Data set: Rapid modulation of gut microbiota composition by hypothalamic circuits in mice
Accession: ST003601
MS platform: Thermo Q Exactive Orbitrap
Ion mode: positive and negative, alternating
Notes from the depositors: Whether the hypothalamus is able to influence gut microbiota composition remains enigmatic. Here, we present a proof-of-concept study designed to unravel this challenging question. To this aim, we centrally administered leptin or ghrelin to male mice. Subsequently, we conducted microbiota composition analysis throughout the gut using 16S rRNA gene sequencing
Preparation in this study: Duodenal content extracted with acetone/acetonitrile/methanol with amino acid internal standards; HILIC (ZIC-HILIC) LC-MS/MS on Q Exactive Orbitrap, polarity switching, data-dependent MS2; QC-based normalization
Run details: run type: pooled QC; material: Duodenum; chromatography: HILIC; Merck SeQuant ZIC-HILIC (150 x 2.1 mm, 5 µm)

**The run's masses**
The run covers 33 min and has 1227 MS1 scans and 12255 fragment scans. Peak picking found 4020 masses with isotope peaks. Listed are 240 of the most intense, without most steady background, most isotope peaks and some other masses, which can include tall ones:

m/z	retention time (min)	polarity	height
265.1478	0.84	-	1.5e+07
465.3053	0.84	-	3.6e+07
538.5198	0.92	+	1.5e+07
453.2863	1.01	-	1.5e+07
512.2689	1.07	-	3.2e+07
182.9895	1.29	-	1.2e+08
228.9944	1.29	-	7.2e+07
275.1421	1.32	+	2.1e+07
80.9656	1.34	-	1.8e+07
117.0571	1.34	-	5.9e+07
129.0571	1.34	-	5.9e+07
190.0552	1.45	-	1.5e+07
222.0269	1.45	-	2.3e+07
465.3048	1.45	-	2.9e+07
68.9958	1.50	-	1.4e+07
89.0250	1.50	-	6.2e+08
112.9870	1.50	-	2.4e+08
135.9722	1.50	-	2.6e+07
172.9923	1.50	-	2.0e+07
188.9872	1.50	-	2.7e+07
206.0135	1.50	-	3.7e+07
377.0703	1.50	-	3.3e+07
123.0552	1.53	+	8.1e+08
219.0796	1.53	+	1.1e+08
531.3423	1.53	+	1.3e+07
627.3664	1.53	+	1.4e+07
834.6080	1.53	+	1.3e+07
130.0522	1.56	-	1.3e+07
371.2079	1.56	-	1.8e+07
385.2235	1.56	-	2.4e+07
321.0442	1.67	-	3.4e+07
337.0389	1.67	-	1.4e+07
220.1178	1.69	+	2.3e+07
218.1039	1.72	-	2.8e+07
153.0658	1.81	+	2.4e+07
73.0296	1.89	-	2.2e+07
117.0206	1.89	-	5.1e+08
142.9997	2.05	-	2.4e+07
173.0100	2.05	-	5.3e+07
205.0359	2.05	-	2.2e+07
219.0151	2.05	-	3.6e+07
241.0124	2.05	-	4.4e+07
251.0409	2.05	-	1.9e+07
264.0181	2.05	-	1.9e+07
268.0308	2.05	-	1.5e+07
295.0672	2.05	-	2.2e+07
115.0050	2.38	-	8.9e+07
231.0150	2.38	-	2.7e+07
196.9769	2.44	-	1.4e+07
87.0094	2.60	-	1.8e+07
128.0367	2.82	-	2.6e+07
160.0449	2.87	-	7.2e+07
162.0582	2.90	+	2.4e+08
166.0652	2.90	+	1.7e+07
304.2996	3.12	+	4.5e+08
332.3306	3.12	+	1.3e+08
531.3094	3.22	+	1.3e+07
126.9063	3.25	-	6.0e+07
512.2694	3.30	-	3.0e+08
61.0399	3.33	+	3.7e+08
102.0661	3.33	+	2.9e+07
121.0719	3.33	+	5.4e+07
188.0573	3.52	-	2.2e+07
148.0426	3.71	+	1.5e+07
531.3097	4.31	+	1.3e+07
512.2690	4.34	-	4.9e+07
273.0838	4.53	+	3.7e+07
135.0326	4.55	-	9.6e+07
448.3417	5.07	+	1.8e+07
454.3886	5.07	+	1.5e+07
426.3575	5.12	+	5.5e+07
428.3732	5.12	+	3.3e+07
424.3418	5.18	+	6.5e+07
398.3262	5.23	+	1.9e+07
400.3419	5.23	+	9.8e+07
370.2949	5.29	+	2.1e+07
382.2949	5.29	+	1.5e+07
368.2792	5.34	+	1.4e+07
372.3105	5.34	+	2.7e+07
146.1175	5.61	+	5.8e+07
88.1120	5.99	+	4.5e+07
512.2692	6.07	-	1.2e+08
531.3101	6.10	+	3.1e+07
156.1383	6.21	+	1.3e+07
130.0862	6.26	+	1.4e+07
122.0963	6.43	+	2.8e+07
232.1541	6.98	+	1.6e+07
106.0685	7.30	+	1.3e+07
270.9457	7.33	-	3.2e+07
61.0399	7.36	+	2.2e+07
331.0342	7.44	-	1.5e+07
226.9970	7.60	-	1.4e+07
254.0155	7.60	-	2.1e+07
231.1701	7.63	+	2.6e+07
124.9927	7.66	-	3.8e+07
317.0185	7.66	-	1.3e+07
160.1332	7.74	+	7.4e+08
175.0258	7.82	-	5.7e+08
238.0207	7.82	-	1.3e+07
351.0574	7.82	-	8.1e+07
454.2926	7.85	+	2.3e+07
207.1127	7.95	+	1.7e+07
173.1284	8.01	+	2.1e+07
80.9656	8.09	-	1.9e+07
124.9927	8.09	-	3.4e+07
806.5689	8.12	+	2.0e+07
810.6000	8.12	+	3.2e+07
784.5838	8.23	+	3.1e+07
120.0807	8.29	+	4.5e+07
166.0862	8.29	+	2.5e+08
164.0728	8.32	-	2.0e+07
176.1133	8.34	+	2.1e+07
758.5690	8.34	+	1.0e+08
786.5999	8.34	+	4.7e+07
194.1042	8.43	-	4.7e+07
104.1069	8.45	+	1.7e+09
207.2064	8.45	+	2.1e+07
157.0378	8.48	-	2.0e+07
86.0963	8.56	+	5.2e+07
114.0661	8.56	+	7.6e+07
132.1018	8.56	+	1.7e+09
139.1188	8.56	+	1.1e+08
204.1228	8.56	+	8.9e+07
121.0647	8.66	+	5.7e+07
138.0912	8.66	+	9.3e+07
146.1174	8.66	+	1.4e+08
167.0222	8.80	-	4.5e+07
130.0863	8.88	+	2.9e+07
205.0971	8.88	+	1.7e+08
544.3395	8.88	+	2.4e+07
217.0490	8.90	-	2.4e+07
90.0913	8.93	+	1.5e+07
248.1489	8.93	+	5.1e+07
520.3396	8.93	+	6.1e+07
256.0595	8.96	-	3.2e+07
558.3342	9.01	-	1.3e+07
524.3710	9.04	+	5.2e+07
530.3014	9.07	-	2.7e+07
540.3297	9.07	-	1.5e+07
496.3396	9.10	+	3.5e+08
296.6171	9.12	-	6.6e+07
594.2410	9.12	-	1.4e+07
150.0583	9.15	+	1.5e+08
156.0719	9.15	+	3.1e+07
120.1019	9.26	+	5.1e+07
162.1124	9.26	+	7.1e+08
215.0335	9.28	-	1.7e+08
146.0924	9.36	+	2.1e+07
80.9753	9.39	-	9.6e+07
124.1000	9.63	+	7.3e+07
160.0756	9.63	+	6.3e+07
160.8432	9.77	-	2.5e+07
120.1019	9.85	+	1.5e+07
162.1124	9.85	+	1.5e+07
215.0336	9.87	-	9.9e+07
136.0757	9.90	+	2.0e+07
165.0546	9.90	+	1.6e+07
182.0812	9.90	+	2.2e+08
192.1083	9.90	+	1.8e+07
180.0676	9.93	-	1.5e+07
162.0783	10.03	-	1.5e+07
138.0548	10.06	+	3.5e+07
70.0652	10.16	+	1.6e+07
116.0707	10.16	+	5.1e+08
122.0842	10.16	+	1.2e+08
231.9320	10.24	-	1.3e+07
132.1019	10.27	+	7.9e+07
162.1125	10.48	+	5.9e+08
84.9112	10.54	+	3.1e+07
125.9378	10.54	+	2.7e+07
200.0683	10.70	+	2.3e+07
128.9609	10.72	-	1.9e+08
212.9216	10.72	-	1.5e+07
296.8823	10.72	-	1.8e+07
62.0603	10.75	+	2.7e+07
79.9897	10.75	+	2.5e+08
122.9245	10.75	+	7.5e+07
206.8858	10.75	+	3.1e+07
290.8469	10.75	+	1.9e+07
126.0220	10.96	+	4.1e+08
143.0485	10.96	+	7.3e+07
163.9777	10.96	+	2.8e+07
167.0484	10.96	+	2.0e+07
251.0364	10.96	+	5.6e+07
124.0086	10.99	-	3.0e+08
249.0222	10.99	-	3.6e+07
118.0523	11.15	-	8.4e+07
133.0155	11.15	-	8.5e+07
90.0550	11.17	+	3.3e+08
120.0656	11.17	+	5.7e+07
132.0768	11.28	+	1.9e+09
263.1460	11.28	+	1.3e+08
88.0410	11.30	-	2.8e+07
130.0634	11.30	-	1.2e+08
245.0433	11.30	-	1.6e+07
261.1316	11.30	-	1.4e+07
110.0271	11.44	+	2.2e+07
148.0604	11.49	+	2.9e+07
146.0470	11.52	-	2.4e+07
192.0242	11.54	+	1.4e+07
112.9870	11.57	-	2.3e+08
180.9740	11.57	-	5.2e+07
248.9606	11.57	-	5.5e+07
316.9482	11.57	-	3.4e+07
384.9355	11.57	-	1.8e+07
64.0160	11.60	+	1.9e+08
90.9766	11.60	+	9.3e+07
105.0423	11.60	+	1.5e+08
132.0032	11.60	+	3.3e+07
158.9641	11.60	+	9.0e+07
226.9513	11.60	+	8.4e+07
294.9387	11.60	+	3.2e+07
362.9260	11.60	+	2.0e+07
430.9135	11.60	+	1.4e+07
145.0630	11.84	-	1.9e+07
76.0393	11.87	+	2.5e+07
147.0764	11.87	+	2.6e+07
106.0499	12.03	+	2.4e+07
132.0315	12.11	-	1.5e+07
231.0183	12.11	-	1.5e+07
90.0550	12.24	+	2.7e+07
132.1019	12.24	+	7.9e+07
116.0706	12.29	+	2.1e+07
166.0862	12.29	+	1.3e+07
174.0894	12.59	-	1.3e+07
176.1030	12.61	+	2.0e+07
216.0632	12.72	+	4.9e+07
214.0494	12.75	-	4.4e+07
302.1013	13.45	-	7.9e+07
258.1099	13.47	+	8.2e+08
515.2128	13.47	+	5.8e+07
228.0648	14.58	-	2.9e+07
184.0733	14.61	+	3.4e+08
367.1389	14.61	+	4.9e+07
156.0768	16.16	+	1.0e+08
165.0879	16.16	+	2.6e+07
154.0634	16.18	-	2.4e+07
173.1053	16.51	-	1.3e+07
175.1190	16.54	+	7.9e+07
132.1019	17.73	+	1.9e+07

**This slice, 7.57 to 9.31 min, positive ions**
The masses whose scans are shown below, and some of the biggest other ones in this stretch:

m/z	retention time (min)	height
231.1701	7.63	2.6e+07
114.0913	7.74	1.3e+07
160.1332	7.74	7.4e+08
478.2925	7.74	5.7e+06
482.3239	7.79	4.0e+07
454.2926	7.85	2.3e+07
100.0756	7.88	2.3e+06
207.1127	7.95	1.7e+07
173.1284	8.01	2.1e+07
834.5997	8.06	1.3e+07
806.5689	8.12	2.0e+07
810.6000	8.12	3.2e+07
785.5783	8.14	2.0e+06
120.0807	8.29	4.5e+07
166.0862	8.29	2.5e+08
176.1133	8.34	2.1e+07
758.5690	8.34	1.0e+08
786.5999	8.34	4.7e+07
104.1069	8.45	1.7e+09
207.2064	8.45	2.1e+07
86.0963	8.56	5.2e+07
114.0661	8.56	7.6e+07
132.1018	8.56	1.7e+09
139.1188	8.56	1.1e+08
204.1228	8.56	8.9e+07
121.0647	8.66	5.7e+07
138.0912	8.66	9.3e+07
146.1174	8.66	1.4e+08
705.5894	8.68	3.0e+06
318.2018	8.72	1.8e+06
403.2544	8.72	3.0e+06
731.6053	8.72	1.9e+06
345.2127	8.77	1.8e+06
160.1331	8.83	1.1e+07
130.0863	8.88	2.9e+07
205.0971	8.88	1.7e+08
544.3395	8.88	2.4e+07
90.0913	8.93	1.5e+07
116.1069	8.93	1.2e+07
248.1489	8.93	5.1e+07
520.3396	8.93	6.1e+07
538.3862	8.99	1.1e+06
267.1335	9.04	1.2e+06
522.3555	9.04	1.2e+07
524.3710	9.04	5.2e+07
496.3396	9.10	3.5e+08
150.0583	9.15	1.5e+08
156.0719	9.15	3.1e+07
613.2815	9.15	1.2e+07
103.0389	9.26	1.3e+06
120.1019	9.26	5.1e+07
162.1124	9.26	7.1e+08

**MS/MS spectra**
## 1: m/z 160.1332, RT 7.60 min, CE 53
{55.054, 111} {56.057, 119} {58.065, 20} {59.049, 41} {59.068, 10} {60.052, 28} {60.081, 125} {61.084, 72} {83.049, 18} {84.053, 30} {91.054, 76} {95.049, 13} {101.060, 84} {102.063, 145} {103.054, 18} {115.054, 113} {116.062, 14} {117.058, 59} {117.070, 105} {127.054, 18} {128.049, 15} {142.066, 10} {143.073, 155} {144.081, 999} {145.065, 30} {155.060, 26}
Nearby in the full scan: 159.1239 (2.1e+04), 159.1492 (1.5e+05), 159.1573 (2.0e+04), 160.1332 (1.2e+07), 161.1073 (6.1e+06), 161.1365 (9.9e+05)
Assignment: Best ion formula, uncertain: C8H18NO2+. This scan alone may not settle the call. Much of the strong signal is not assigned to this ion.

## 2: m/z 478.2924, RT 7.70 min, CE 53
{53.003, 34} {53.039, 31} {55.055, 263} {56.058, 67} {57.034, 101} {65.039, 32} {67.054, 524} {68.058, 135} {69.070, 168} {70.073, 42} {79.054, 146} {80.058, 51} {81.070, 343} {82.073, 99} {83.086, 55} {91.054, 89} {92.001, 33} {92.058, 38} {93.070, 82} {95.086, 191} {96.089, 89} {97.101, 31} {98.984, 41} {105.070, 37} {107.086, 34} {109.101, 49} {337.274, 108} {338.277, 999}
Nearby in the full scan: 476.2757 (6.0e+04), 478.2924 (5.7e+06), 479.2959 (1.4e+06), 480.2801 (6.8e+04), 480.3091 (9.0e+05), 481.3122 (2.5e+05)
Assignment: The ion is C23H45NO7P+. Confidence 0.98. Likely class: Glycerophospholipids.
Peak formulas, by exact mass: m/z 337.274 C21H37O3+ | m/z 109.101 C8H13+ | m/z 98.984 H4O4P+ | m/z 95.086 C7H11+ | m/z 93.070 C7H9+ | m/z 91.054 C7H7+ | m/z 83.086 C6H11+ | m/z 81.070 C6H9+ | m/z 79.054 C6H7+ | m/z 69.070 C5H9+ | m/z 67.054 C5H7+ | m/z 57.034 C3H5O+ | m/z 55.055 C4H7+

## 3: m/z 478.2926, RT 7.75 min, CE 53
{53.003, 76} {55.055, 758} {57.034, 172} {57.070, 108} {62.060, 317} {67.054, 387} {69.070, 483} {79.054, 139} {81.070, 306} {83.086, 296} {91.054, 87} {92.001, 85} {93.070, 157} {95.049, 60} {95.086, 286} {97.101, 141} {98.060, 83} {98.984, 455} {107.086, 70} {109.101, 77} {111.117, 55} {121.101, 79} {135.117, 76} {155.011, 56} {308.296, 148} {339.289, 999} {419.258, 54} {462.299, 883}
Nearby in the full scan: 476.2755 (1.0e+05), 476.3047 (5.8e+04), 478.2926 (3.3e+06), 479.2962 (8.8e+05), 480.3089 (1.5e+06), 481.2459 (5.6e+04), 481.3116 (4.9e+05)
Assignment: Probably LPE 18:2, C23H44NO7P, as [M+H]+. Confidence 0.85.
Peak formulas, by exact mass: m/z 339.289 C21H39O3+ | m/z 308.296 C20H38NO+ | m/z 155.011 C3H8O5P+ | m/z 135.117 C10H15+ | m/z 121.101 C9H13+ | m/z 111.117 C8H15+ | m/z 109.101 C8H13+ | m/z 107.086 C8H11+ | m/z 98.984 H4O4P+ | m/z 98.060 C5H8NO+ | m/z 97.101 C7H13+ | m/z 95.086 C7H11+ | m/z 95.049 C6H7O+ | m/z 93.070 C7H9+ | m/z 91.054 C7H7+ | m/z 83.086 C6H11+ | m/z 81.070 C6H9+ | m/z 79.054 C6H7+ | m/z 69.070 C5H9+ | m/z 67.054 C5H7+ | m/z 62.060 C2H8NO+ | m/z 57.070 C4H9+ | m/z 57.034 C3H5O+ | m/z 55.055 C4H7+ | m/z 53.003 C3HO+

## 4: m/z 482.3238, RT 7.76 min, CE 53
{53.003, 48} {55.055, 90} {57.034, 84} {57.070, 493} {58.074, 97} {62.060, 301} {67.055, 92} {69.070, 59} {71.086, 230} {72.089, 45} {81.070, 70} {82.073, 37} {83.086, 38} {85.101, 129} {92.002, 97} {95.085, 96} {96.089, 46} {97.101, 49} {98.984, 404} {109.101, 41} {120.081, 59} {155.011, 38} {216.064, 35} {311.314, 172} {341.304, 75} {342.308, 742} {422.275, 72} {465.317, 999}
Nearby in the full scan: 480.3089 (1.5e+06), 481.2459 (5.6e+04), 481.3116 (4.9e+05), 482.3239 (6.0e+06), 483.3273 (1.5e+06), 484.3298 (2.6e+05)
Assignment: The ion is C23H49NO7P+.

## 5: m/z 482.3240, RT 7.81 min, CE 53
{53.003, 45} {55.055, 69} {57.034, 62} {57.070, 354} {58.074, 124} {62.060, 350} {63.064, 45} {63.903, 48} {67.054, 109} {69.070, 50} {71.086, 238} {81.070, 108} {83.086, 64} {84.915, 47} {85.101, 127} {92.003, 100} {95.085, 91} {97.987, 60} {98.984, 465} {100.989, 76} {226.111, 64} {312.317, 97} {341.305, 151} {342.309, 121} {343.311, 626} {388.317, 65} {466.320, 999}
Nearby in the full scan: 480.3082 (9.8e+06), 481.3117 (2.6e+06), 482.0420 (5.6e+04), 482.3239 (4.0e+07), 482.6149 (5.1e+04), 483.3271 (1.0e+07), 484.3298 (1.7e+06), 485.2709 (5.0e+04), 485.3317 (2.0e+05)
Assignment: The ion is C23H49NO7P+. Confidence 0.96. Likely class: Glycerophospholipids.
Peak formulas, by exact mass: m/z 341.305 C21H41O3+ | m/z 98.984 H4O4P+ | m/z 97.987 C3NO3+ | m/z 95.085 C7H11+ | m/z 85.101 C6H13+ | m/z 83.086 C6H11+ | m/z 81.070 C6H9+ | m/z 71.086 C5H11+ | m/z 69.070 C5H9+ | m/z 67.054 C5H7+ | m/z 62.060 C2H8NO+ | m/z 57.070 C4H9+ | m/z 57.034 C3H5O+ | m/z 55.055 C4H7+ | m/z 53.003 C3HO+

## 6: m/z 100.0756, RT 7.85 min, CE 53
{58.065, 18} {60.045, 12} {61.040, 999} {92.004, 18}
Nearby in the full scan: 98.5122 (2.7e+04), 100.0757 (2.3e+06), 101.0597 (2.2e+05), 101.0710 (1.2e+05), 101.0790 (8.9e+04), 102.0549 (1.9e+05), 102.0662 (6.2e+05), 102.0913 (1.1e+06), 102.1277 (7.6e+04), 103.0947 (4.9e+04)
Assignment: Best ion formula, uncertain: C5H10NO+. This scan alone may not settle the call. Much of the strong signal is not assigned to this ion.

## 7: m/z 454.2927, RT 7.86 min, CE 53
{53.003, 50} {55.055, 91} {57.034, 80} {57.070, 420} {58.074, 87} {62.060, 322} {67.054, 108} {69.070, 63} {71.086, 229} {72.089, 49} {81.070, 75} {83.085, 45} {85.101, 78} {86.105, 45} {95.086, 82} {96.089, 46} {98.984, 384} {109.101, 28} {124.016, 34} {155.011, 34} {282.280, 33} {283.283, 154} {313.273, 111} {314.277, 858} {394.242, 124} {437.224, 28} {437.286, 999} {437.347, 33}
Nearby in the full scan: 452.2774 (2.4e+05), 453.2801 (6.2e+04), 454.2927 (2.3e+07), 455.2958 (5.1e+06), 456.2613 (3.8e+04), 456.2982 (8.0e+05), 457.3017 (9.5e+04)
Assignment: The ion is C21H45NO7P+.

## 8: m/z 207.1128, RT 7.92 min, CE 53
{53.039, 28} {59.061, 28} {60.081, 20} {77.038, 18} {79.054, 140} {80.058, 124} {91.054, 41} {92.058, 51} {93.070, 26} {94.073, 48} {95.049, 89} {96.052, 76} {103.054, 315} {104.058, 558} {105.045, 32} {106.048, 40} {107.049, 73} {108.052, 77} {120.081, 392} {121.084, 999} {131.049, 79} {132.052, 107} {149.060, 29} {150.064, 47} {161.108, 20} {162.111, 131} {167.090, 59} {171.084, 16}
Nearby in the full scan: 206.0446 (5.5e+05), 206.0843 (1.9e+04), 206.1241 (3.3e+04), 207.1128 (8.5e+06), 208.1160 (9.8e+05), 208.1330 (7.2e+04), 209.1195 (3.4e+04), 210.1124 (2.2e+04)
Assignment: The ion is C11H15N2O2+. Confidence 0.99. Likely class: Carboxylic acids and derivatives.
Peak formulas, by exact mass: m/z 131.049 C9H7O+ (loss of C2H8N2O) | m/z 120.081 C8H10N+ (loss of C3H5NO2) | m/z 107.049 C7H7O+ | m/z 103.054 C8H7+ | m/z 95.049 C6H7O+ | m/z 91.054 C7H7+ | m/z 79.054 C6H7+

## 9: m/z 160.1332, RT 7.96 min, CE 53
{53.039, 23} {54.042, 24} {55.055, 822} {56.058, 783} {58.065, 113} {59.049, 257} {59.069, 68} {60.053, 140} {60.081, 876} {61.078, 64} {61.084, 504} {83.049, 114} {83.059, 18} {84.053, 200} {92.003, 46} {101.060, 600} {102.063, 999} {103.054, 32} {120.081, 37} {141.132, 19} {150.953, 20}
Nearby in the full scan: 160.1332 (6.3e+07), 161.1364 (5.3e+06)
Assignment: The ion is C8H18NO2+.

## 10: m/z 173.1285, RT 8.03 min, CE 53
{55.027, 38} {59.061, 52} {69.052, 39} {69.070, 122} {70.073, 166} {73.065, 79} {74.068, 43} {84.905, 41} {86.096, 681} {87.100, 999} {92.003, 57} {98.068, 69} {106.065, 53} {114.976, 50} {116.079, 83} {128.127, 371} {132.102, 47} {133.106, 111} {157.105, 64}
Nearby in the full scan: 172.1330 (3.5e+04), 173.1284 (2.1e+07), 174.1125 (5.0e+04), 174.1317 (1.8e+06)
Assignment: Ion C8H17N2O2+, likely [M+H]+ of C8H16N2O2; structure open. Much of the strong signal is not assigned to this ion.

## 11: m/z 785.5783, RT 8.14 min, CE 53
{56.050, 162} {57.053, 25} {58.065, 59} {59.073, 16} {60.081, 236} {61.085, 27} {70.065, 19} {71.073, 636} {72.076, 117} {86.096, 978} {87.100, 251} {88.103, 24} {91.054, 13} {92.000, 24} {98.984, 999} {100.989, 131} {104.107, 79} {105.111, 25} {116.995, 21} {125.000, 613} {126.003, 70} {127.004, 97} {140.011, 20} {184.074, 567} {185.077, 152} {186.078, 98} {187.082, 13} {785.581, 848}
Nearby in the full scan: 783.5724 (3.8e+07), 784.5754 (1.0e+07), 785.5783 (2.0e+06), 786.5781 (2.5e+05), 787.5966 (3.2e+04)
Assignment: Small ions: 104.107 C5H14NO+, 86.096 C5H12N+, 60.081 C3H10N+, 58.065 C3H8N+, 56.050 C3H6N+. No formula scored well. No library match.

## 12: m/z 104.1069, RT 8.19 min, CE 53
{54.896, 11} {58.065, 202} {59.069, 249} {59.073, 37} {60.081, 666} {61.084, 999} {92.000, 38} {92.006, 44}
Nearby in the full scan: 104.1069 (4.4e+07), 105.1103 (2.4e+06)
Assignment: Best structure, with high confidence: Choline, C[N+](C)(C)CCO (C5H14NO, [M]+). Much of the strong signal is not assigned to this ion.

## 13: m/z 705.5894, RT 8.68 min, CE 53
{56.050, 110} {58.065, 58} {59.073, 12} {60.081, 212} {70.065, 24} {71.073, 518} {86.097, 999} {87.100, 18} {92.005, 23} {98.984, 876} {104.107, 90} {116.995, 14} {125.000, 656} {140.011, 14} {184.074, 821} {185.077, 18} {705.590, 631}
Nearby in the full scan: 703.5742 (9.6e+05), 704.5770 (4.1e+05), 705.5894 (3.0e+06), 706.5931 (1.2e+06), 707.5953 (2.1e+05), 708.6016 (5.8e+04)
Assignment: Lipid: SM 34:0;O2 (C39H81N2O6P, [M+H]+). Only the total of carbons and double bonds is known.
Peak formulas, by exact mass: m/z 705.590 precursor | m/z 184.074 C5H15NO4P+ | m/z 125.000 C2H6O4P+ | m/z 104.107 C5H14NO+ | m/z 98.984 H4O4P+ | m/z 86.097 C5H12N+ | m/z 60.081 C3H10N+ | m/z 58.065 C3H8N+ | m/z 56.050 C3H6N+

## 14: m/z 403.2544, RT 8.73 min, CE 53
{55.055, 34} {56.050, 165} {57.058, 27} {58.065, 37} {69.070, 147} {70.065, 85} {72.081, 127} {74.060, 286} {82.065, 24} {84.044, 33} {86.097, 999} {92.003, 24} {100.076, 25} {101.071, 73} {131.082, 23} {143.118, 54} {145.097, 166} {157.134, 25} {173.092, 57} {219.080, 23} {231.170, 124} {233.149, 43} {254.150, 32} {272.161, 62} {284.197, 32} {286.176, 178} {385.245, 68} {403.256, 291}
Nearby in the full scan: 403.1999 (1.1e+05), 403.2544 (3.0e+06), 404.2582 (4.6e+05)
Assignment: Ion C18H35N4O6+, likely [M+H]+ of C18H34N4O6; structure open. Confidence 0.92.
Peak formulas, by exact mass: m/z 403.256 precursor | m/z 385.245 C18H33N4O5+ (loss of H2O) | m/z 286.176 C13H24N3O4+ | m/z 272.161 C12H22N3O4+ | m/z 233.149 C10H21N2O4+ | m/z 231.170 C11H23N2O3+ | m/z 173.092 C7H13N2O3+ | m/z 145.097 C6H13N2O2+ | m/z 143.118 C7H15N2O+ | m/z 101.071 C4H9N2O+ | m/z 86.097 C5H12N+ | m/z 74.060 C3H8NO+ | m/z 72.081 C4H10N+ | m/z 70.065 C4H8N+ | m/z 69.070 C5H9+ | m/z 56.050 C3H6N+
Possible structures for C18H34N4O6 [M+H]+ (probability): CCC(C)C(NC(=O)C(C)NC(=O)C(N)C(C)O)C(=O)NC(C(=O)O)C(C)C (in silico) (0.15) | other (0.85)

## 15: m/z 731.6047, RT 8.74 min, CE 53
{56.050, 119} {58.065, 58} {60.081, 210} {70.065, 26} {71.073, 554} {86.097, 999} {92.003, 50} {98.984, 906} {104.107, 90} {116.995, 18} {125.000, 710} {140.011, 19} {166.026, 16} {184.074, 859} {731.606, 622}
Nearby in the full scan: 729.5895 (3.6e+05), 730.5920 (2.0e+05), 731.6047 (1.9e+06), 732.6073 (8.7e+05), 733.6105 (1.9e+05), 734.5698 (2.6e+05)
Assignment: Lipid: SM 36:1;O2 (C41H83N2O6P, [M+H]+).
Peak formulas, by exact mass: m/z 731.606 precursor | m/z 184.074 C5H15NO4P+ | m/z 125.000 C2H6O4P+ | m/z 104.107 C5H14NO+ | m/z 98.984 H4O4P+ | m/z 86.097 C5H12N+ | m/z 60.081 C3H10N+ | m/z 58.065 C3H8N+ | m/z 56.050 C3H6N+

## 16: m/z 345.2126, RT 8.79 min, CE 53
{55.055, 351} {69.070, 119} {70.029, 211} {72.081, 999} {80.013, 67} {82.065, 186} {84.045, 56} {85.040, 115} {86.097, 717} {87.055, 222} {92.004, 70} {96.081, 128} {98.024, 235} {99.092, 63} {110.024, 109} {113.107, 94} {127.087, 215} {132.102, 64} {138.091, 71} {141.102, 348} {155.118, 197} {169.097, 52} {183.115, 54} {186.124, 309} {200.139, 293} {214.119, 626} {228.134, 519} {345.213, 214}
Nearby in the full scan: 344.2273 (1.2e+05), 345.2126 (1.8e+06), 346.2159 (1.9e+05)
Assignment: Ion C15H29N4O5+, likely [M+H]+ of C15H28N4O5; structure open. Confidence 0.97.
Peak formulas, by exact mass: m/z 345.213 precursor | m/z 228.134 C10H18N3O3+ | m/z 214.119 C9H16N3O3+ | m/z 200.139 C9H18N3O2+ | m/z 186.124 C8H16N3O2+ | m/z 169.097 C8H13N2O2+ | m/z 155.118 C8H15N2O+ | m/z 141.102 C7H13N2O+ | m/z 138.091 C8H12NO+ | m/z 132.102 C6H14NO2+ | m/z 127.087 C6H11N2O+ | m/z 113.107 C6H13N2+ | m/z 110.024 C5H4NO2+ | m/z 99.092 C5H11N2+ | m/z 98.024 C4H4NO2+ | m/z 96.081 C6H10N+ | m/z 87.055 C3H7N2O+ | m/z 86.097 C5H12N+ | m/z 85.040 C3H5N2O+ | m/z 84.045 C4H6NO+ | m/z 82.065 C5H8N+ | m/z 80.013 C4H2NO+ | m/z 72.081 C4H10N+ | m/z 70.029 C3H4NO+ | m/z 69.070 C5H9+ | m/z 55.055 C4H7+
Possible structures for C15H28N4O5 [M+H]+ (probability): Asn-Val-Ile, CCC(C)C(NC(=O)C(NC(=O)C(N)CC(N)=O)C(C)C)C(=O)O (0.11) | Asn-Val-Leu, CC(C)CC(NC(=O)C(NC(=O)C(N)CC(N)=O)C(C)C)C(=O)O (0.05) | other (0.84)

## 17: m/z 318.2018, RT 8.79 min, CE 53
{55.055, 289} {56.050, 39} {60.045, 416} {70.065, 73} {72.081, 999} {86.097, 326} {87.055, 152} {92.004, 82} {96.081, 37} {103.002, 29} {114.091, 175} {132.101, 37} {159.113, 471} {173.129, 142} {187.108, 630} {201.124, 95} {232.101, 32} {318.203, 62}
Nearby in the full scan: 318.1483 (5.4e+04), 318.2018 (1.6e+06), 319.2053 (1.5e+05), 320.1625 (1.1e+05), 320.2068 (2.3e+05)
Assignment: Ion C14H28N3O5+, likely [M+H]+ of C14H27N3O5; structure open. Confidence 0.96. Likely class: Carboxylic acids and derivatives.
Peak formulas, by exact mass: m/z 318.203 precursor | m/z 201.124 C9H17N2O3+ | m/z 187.108 C8H15N2O3+ | m/z 173.129 C8H17N2O2+ | m/z 159.113 C7H15N2O2+ | m/z 114.091 C6H12NO+ | m/z 87.055 C3H7N2O+ | m/z 86.097 C5H12N+ | m/z 72.081 C4H10N+ | m/z 70.065 C4H8N+ | m/z 60.045 C2H6NO+ | m/z 55.055 C4H7+
Possible structures for C14H27N3O5 [M+H]+ (probability): Ser-Val-Leu, CC(C)CC(NC(=O)C(NC(=O)C(N)CO)C(C)C)C(=O)O (0.12) | Ser-Leu-Val, CC(C)CC(NC(=O)C(N)CO)C(=O)NC(C(=O)O)C(C)C (0.06) | Ser-Val-Ile, CCC(C)C(NC(=O)C(NC(=O)C(N)CO)C(C)C)C(=O)O (0.04) | other (0.78)

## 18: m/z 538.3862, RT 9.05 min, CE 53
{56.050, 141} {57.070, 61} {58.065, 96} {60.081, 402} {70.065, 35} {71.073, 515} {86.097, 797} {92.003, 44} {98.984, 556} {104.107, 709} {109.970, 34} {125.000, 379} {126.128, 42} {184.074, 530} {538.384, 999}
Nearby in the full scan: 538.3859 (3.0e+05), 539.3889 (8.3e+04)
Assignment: [M+H]+ of LPC 19:0, C27H56NO7P (rule-based lipid annotation).
Peak formulas, by exact mass: m/z 538.384 precursor | m/z 184.074 C5H15NO4P+ | m/z 126.128 C8H16N+ | m/z 125.000 C2H6O4P+ | m/z 104.107 C5H14NO+ | m/z 98.984 H4O4P+ | m/z 86.097 C5H12N+ | m/z 70.065 C4H8N+ | m/z 60.081 C3H10N+ | m/z 58.065 C3H8N+ | m/z 57.070 C4H9+ | m/z 56.050 C3H6N+

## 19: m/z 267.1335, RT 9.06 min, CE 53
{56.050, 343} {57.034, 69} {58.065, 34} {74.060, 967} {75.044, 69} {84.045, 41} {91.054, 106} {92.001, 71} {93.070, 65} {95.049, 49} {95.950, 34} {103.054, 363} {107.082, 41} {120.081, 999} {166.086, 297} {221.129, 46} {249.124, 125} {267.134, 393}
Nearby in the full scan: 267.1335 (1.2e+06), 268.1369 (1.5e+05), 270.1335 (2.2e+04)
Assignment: Tentative: H-Thr-Phe-OH (C13H18N2O4, [M+H]+), c1cccc(CC(NC(=O)C(N)C(C)O)C(=O)O)c1, or a close isomer. (Organic acids and derivatives / Carboxylic acids and derivatives).
Peak formulas, by exact mass: m/z 267.134 precursor | m/z 249.124 C13H17N2O3+ (loss of H2O) | m/z 221.129 C12H17N2O2+ (loss of CH2O2) | m/z 166.086 C9H12NO2+ | m/z 120.081 C8H10N+ | m/z 91.054 C7H7+ | m/z 84.045 C4H6NO+ | m/z 74.060 C3H8NO+ | m/z 58.065 C3H8N+ | m/z 57.034 C3H5O+ | m/z 56.050 C3H6N+

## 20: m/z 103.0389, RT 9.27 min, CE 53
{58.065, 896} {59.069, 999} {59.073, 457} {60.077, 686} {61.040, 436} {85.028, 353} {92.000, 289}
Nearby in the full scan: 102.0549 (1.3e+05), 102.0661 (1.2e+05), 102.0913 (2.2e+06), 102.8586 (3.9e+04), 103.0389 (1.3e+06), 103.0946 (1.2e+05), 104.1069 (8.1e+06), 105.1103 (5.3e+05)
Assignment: Best ion formula, uncertain: C4H7O3+. Possibly formed in the source.

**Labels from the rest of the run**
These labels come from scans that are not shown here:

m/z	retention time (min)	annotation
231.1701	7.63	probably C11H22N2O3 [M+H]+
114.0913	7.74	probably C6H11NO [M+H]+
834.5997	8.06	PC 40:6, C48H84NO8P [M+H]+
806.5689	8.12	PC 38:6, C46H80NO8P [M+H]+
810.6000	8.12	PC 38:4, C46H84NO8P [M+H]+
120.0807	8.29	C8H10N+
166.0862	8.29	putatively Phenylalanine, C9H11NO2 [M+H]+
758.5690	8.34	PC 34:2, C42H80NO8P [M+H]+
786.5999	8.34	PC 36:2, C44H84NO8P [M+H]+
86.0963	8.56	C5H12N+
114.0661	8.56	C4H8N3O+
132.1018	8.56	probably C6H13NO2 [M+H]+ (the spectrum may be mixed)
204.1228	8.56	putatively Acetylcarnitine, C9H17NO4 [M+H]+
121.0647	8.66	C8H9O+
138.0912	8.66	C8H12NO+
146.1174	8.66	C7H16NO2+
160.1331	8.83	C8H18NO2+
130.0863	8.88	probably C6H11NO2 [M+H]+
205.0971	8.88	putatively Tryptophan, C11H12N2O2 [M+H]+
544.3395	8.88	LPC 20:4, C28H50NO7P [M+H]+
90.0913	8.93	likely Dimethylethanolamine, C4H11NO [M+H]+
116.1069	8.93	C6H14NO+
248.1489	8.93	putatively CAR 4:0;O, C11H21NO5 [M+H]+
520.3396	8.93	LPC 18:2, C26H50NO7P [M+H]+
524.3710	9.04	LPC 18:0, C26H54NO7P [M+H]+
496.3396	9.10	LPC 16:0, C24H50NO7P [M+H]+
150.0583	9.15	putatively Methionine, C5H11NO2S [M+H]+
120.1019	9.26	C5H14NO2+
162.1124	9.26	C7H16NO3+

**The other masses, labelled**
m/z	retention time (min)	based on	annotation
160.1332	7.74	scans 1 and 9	tentatively C8H18NO2+ (the spectrum may be mixed)
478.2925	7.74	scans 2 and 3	likely LPE 18:2, C23H44NO7P [M+H]+
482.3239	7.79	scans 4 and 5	probably C23H49NO7P+
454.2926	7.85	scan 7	probably C21H45NO7P+
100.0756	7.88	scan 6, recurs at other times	tentatively C5H10NO+ (the spectrum may be mixed) (perhaps background, or a peak's tail)
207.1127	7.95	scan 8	C11H15N2O2+
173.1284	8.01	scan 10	probably C8H16N2O2 [M+H]+ (the spectrum may be mixed)
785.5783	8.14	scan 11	unlabelled
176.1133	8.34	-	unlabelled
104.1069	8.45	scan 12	likely Choline, C5H14NO [M]+ (the spectrum may be mixed)
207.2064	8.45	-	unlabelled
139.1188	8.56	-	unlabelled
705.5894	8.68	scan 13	SM 34:0;O2, C39H81N2O6P [M+H]+
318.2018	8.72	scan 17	probably C14H27N3O5 [M+H]+
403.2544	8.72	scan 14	probably C18H34N4O6 [M+H]+
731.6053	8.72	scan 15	SM 36:1;O2, C41H83N2O6P [M+H]+
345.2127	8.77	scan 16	probably C15H28N4O5 [M+H]+
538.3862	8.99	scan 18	LPC 19:0, C27H56NO7P [M+H]+
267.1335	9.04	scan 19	tentatively H-Thr-Phe-OH or an isomer, C13H18N2O4 [M+H]+
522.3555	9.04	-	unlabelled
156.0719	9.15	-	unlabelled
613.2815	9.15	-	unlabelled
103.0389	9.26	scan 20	tentatively C4H7O3+